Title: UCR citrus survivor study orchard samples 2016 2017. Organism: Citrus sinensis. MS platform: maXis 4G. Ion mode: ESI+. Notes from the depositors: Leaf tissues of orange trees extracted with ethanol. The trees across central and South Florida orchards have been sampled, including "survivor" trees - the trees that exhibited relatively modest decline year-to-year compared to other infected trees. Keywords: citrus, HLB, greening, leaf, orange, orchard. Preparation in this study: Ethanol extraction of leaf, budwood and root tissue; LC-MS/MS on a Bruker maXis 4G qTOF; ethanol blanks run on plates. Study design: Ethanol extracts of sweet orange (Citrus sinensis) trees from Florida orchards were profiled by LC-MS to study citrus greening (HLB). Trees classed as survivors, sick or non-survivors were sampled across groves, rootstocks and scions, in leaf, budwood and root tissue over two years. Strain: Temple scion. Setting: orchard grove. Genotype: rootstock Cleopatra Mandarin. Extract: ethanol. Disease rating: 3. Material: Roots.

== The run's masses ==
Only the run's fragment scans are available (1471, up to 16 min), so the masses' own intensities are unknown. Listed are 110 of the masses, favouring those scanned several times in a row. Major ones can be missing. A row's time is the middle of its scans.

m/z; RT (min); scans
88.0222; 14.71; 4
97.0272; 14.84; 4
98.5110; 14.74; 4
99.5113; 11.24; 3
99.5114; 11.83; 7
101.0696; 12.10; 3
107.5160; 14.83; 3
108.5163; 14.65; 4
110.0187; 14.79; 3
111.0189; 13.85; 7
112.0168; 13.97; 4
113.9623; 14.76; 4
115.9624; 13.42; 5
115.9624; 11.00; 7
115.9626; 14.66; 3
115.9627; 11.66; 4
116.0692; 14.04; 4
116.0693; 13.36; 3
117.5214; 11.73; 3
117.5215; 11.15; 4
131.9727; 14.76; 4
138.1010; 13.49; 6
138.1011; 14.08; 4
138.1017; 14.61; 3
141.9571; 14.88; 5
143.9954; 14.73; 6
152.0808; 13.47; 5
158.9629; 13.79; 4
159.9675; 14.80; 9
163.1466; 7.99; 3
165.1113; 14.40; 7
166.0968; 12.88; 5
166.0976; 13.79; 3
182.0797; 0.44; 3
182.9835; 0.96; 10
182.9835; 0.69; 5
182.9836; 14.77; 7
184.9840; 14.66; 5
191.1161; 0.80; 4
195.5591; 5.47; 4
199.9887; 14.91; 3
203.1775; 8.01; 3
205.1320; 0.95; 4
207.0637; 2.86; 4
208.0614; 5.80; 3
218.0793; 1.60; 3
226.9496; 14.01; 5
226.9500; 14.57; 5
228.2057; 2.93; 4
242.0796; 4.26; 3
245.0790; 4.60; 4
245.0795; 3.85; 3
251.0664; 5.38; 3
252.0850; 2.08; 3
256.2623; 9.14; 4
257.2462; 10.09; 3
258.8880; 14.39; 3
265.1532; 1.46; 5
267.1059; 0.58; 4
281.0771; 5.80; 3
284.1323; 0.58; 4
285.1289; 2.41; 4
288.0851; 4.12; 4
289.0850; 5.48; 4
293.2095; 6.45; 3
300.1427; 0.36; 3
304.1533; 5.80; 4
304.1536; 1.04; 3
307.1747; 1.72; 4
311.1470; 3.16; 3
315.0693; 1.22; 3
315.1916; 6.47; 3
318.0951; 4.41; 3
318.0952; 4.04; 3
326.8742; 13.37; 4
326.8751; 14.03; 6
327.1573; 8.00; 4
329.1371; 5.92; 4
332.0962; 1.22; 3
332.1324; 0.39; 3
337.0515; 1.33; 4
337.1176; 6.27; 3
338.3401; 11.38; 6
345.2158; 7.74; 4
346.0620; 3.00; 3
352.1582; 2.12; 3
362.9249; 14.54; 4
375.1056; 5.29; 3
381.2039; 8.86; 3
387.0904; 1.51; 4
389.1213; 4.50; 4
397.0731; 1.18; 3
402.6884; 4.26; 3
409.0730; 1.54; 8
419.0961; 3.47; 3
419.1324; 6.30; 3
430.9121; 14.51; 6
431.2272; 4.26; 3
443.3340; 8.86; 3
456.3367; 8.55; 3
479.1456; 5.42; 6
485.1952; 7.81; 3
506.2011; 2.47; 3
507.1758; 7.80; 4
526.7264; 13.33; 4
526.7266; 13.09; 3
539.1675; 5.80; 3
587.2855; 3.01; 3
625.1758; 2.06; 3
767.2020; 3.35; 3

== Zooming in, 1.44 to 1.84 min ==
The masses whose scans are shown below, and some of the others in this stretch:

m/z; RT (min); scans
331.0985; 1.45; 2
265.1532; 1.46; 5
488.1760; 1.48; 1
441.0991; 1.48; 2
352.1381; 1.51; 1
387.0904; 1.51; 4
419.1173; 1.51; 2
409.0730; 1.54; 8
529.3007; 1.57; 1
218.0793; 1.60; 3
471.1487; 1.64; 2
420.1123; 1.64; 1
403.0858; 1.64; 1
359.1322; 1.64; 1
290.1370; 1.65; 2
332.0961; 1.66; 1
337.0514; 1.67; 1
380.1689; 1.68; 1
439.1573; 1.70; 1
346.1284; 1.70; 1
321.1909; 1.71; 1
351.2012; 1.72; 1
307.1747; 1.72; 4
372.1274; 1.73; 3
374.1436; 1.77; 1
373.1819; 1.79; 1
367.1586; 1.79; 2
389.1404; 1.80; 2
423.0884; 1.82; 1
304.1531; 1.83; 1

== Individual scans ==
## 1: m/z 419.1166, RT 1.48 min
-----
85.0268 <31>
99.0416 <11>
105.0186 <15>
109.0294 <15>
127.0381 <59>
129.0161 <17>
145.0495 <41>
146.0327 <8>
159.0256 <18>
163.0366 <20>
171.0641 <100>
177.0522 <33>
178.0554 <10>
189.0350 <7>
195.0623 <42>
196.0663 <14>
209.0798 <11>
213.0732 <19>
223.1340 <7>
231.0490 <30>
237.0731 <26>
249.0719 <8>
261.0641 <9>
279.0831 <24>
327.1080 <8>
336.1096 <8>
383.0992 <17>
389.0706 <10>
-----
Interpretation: Best ion formula, uncertain: C17H23O12+. This scan alone may not settle the call.

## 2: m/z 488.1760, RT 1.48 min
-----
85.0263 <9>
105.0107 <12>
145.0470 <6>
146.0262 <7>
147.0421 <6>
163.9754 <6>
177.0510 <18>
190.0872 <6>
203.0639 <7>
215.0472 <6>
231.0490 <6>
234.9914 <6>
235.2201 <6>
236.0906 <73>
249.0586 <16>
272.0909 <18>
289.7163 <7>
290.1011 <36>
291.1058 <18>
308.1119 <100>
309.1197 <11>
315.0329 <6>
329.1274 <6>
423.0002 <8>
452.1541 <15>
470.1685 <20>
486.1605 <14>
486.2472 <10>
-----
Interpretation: Best ion formula, uncertain: C21H30NO12+.

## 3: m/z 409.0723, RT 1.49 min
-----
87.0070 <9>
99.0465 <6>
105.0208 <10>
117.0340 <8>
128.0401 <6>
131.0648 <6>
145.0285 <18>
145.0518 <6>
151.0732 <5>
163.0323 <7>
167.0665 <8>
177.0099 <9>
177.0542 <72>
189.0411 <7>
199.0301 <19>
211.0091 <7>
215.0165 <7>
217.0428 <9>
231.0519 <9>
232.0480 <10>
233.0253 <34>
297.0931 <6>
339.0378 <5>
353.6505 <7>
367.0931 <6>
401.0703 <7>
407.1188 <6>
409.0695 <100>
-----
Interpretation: Likely O-Feruloylgalactaric acid, COc1cc(C=CC(=O)OC(C(=O)O)C(O)C(O)C(O)C(=O)O)ccc1O (C16H18O11, [M+Na]+). This scan alone may not settle the call.
Structure candidates for C16H18O11 [M+Na]+, most likely first: O-Feruloylgalactaric acid, COc1cc(C=CC(=O)OC(C(=O)O)C(O)C(O)C(O)C(=O)O)ccc1O (80%); none of these (20%)

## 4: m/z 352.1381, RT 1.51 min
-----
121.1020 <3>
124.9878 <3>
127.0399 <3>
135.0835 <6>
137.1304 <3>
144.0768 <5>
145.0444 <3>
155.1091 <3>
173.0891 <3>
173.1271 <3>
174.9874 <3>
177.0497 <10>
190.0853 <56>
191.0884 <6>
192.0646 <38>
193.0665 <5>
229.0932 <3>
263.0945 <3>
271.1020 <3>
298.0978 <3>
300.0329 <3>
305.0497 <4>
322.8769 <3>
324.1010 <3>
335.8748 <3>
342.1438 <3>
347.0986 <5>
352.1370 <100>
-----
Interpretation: Likely formula C17H21NO7 ([M+H]+, ion C17H22NO7+). This scan alone may not settle the call.
Structure candidates for C17H21NO7 [M+H]+, most likely first: Cn1c(=O)cc(COC2OC(CO)C(O)C(O)C2O)c2ccccc21 (in silico) (7%); Cn1c(COC2OC(CO)C(O)C(O)C2O)cc(=O)c2ccccc21 (in silico) (6%); none of these (87%)

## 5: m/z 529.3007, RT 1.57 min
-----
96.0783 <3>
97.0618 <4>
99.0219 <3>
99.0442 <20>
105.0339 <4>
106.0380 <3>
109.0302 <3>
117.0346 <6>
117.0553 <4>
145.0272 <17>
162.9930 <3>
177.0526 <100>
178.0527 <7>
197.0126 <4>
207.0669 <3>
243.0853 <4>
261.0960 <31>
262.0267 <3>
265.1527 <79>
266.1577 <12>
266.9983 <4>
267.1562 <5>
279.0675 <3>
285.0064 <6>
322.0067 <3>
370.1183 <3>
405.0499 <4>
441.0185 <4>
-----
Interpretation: [2M+H]+ of C14H20N2O3; best candidate, uncertain: Feruloylputrescine, COc1cc(C=CC(=O)NCCCCN)ccc1O. Another ion of the same compound would help confirm this.

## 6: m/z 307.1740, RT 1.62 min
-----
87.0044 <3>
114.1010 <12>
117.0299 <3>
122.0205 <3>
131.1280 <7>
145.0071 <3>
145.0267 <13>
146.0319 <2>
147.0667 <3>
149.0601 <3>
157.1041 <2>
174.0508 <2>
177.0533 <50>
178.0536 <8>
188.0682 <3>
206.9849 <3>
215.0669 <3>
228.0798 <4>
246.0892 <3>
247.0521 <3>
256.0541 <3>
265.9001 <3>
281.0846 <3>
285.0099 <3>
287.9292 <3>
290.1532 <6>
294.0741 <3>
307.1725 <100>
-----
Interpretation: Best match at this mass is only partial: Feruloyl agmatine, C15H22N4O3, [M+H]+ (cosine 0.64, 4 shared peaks). Low-mass fragments fit 131.1280 C5H15N4+, 114.1010 C5H12N3+.

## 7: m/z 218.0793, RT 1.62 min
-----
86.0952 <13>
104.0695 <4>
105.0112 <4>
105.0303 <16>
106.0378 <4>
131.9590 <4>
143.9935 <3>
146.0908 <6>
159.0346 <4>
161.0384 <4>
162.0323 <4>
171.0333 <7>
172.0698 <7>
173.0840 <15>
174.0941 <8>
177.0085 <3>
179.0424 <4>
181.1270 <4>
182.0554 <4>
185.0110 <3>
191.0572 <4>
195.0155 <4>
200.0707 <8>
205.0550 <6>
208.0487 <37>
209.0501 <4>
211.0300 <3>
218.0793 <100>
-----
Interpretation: Composition C12H12NO3+; not identified further. This scan alone may not settle the call.

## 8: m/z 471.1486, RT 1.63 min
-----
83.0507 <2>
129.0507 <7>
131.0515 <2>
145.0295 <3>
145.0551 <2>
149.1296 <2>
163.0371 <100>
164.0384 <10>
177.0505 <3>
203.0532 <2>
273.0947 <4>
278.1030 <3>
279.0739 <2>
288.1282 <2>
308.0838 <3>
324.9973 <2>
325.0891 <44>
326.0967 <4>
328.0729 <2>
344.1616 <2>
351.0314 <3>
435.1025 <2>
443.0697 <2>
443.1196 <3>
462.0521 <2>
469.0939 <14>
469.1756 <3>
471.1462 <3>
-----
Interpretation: Best ion formula, uncertain: C21H27O12+. This scan alone may not settle the call. Some main peaks are unassigned, so the spectrum may be mixed.

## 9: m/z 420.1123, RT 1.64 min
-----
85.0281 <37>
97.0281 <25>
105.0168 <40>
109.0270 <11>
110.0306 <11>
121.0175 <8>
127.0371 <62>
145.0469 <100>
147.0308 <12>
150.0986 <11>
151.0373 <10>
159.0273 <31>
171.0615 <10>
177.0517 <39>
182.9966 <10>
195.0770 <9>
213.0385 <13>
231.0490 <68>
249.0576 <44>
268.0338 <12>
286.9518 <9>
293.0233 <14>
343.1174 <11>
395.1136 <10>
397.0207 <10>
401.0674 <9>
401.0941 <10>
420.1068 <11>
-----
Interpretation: Best ion formula, uncertain: C16H22NO12+. This scan alone may not settle the call. Some main peaks are unassigned, so the spectrum may be mixed.

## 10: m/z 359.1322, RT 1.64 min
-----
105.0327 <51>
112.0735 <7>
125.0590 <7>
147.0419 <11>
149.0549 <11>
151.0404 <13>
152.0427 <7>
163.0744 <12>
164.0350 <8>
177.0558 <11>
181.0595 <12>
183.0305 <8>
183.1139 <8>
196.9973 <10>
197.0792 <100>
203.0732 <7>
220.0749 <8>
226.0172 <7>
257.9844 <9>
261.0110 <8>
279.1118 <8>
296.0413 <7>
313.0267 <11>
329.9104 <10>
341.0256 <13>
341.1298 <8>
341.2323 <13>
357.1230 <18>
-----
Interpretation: Likely formula C16H22O9 ([M+H]+, ion C16H23O9+). This scan alone may not settle the call.

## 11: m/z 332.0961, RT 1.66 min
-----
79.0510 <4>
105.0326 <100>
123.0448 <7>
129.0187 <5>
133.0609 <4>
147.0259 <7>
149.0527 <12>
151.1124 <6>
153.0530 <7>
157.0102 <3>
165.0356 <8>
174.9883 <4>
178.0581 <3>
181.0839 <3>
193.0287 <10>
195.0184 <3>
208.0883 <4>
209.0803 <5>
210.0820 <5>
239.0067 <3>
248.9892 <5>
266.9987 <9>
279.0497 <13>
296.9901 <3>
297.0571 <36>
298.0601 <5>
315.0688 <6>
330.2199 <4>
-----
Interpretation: Likely formula C13H14O9 ([M+NH4]+, ion C13H18NO9+). This scan alone may not settle the call.
Structure candidates for C13H14O9 [M+NH4]+, most likely first: 2-benzoyloxy-3,4,5-trihydroxyhexanedioic acid, O=C(OC(C(=O)O)C(O)C(O)C(O)C(=O)O)c1ccccc1 (40%); O=C(OC(C(O)C(=O)O)C(O)C(O)C(=O)O)c1ccccc1 (in silico) (3%); none of these (57%)

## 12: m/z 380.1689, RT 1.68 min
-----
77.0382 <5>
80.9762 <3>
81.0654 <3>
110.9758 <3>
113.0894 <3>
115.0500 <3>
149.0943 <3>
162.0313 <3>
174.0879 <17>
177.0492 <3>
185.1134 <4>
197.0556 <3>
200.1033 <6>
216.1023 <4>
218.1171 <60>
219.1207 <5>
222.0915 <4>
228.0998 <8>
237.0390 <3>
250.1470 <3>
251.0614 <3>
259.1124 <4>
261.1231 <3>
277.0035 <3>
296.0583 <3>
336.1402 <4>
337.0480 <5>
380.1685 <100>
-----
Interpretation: Likely formula C19H25NO7 ([M+H]+, ion C19H26NO7+). This scan alone may not settle the call.

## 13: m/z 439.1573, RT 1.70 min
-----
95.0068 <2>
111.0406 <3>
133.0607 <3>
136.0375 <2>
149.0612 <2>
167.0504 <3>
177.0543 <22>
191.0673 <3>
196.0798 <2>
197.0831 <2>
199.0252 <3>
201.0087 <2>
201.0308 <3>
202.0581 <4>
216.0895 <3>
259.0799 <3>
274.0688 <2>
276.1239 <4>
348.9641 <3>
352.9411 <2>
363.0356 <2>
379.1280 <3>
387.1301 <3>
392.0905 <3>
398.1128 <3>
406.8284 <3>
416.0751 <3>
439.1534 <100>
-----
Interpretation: Best ion formula, uncertain: C19H28NaO10+. Another ion of the same compound would help confirm this.

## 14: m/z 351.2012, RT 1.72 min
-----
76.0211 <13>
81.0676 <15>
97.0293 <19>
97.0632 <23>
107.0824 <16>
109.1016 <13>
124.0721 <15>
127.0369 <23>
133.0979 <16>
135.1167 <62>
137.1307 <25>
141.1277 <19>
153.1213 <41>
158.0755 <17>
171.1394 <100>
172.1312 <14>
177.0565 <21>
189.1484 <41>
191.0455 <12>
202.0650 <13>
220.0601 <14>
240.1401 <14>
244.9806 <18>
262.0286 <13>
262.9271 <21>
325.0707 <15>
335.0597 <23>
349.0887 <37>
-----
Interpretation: Fragments: 189.1484 C10H21O3+, 135.1167 C10H15+, 97.0632 C6H9O+, 97.0293 C5H5O2+. Best ion formula, uncertain: C16H31O8+. Some main peaks are unassigned, so the spectrum may be mixed.

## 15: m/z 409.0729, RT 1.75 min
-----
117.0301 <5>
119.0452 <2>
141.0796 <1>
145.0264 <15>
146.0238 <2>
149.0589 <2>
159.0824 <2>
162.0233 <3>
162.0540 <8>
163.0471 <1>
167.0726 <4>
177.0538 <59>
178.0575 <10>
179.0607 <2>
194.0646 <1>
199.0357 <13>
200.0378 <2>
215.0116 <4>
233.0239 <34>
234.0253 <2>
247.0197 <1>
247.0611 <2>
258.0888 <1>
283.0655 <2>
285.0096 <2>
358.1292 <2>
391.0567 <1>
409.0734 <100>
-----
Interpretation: Peaks explained: 199.0357 C10H8NaO3+, 177.0538 C10H9O3+, 145.0264 C7H6NaO2+, 117.0301 C6H6NaO+. [M+Na]+ of C16H18O11; probably O-Feruloylgalactaric acid, COc1cc(C=CC(=O)OC(C(=O)O)C(O)C(O)C(O)C(=O)O)ccc1O or a near isomer.
Structure candidates for C16H18O11 [M+Na]+, most likely first: O-Feruloylgalactaric acid, COc1cc(C=CC(=O)OC(C(=O)O)C(O)C(O)C(O)C(=O)O)ccc1O (49%); none of these (51%)

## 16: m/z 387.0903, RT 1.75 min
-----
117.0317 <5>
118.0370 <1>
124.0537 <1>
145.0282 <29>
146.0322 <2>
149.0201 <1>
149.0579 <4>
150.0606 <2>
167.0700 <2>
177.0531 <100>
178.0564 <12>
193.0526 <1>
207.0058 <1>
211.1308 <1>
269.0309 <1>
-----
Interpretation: This mass peaks at the same time as that of scan 3, and together they fit one molecule, C16H18O11, as [M+Na]+ there and [M+H]+ here. Assigned ions: 177.0531 C10H9O3+, 145.0282 C9H5O2+. [M+H]+ of C16H18O11; best candidate, uncertain: O-Feruloylgalactaric acid, COc1cc(C=CC(=O)OC(C(=O)O)C(O)C(O)C(O)C(=O)O)ccc1O.
Structure candidates for C16H18O11 [M+H]+, most likely first: O-Feruloylgalactaric acid, COc1cc(C=CC(=O)OC(C(=O)O)C(O)C(O)C(O)C(=O)O)ccc1O (50%); none of these (50%)

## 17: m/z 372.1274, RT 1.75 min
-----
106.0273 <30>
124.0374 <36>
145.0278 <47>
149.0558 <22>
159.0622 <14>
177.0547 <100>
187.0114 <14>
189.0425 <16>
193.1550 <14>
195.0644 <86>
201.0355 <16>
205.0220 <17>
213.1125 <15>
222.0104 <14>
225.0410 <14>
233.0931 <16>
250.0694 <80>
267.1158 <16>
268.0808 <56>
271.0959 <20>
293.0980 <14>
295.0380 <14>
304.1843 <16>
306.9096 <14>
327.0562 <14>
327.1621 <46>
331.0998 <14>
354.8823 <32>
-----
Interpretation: Likely formula C16H21NO9 ([M+H]+, ion C16H22NO9+). This scan alone may not settle the call.
Structure candidates for C16H21NO9 [M+H]+, most likely first: CC(C)(OC1OC(COC(=O)c2cccnc2)C(O)C(O)C1O)C(=O)O (in silico) (12%); none of these (88%)

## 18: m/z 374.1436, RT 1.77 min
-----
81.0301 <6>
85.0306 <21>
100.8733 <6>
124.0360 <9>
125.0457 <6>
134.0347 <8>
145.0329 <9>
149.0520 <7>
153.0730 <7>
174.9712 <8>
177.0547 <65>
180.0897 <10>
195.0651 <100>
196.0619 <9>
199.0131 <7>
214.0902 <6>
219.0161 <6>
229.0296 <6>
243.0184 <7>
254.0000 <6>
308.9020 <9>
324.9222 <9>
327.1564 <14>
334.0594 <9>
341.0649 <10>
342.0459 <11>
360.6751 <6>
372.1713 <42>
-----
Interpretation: Likely formula C16H20O9 ([M+NH4]+, ion C16H24NO9+).
Structure candidates for C16H20O9 [M+NH4]+, most likely first: Feruloyl Hexoside, COc1cc(C=CC(=O)OC2OC(CO)C(O)C(O)C2O)ccc1O (10%); COc1cc(C=CC(=O)O)ccc1OC1OC(CO)C(O)C(O)C1O (3%); R-(-)-mellein-8-O-glucopyranoside, CC1Cc2c(O)ccc(OC3OC(CO)C(O)C(O)C3O)c2C(=O)O1 (3%); none of these (84%)

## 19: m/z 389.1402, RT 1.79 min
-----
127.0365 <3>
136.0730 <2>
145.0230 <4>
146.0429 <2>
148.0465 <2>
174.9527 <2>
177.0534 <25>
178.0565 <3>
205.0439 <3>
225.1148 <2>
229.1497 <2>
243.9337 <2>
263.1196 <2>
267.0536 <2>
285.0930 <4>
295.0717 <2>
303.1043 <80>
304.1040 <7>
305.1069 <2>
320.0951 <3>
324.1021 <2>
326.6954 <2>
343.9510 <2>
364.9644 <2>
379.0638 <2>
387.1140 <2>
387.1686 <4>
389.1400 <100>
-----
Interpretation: Likely formula C15H26O10 ([M+Na]+, ion C15H26NaO10+).

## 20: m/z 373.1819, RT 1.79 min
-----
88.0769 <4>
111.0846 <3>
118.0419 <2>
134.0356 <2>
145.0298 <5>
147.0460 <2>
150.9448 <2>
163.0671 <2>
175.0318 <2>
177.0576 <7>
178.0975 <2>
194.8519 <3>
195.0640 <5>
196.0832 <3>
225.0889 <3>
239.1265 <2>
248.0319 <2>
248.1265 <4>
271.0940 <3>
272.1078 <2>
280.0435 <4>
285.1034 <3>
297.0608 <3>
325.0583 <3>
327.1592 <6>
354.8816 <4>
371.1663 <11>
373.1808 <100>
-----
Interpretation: Best ion formula, uncertain: C16H30NaO8+. Another ion of the same compound would help confirm this.

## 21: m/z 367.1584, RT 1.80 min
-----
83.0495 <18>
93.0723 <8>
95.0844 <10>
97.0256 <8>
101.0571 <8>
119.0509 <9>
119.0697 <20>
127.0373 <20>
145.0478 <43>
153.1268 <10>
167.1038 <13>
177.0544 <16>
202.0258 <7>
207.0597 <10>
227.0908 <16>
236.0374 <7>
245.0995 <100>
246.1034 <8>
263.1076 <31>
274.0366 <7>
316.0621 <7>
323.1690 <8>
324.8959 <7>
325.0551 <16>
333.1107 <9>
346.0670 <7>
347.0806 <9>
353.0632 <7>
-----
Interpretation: Appears at about the same time as scan 19, and the two masses fit one molecule, C15H26O10, as [M+Na]+ there and [M+H]+ here. The ion is then C15H27O10+.

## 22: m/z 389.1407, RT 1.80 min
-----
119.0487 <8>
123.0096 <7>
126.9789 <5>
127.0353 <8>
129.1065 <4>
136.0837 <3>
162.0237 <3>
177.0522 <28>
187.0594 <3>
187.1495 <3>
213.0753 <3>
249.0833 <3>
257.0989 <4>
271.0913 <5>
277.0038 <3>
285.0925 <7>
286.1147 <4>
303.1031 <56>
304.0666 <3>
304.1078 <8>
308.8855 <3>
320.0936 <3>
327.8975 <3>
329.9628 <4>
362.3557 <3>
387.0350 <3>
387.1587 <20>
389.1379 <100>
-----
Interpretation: Likely formula C15H26O10 ([M+Na]+, ion C15H26NaO10+). This scan alone may not settle the call.

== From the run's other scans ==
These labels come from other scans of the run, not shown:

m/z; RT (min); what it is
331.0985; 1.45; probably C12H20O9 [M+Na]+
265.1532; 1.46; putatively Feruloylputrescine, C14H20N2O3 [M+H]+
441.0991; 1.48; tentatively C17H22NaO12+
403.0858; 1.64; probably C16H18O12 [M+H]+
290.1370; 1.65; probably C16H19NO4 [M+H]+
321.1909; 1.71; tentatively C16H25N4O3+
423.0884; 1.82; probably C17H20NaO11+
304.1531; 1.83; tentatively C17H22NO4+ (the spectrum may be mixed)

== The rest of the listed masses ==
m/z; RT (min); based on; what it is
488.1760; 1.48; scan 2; tentatively C21H30NO12+
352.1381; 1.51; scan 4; probably C17H21NO7 [M+H]+
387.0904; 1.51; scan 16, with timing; probably [M+H]+ of the molecule that gives 409.0730 (likely O-Feruloylgalactaric acid)
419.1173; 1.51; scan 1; tentatively C17H23O12+
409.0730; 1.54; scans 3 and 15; likely O-Feruloylgalactaric acid, C16H18O11 [M+Na]+
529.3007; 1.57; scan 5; tentatively Feruloylputrescine, C14H20N2O3 [2M+H]+
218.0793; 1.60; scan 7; probably C12H12NO3+
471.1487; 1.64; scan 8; tentatively C21H27O12+ (the spectrum may be mixed)
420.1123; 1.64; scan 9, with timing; probably [M+NH4]+ of the molecule that gives 403.0858 (C16H18O12)
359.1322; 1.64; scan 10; probably C16H22O9 [M+H]+
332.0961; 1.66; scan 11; probably C13H14O9 [M+NH4]+
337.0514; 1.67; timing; probably [M+Na]+ of the molecule that gives 332.0961 (C13H14O9)
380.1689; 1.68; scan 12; probably C19H25NO7 [M+H]+
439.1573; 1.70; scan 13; tentatively C19H28NaO10+
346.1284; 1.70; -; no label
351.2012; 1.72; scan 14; tentatively C16H31O8+ (the spectrum may be mixed)
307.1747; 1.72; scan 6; no label
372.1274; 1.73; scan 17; probably C16H21NO9 [M+H]+
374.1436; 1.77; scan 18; probably C16H20O9 [M+NH4]+
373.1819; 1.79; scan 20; tentatively C16H30NaO8+
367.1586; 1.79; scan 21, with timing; probably [M+H]+ of the molecule that gives 389.1404 (C15H26O10)
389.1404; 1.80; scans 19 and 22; probably C15H26O10 [M+Na]+

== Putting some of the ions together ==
- At 1.54 min, 2 masses probably come from one molecule, likely O-Feruloylgalactaric acid (C16H18O11): 409.0730 [M+Na]+ and 387.0904 [M+H]+.
- At 1.64 min, 2 masses probably come from one molecule, C16H18O12: 403.0858 [M+H]+ and 420.1123 [M+NH4]+.
- At 1.66 min, 2 masses probably come from one molecule, C13H14O9: 332.0961 [M+NH4]+ and 337.0514 [M+Na]+.
- At 1.80 min, 2 masses probably come from one molecule, C15H26O10: 389.1404 [M+Na]+ and 367.1586 [M+H]+.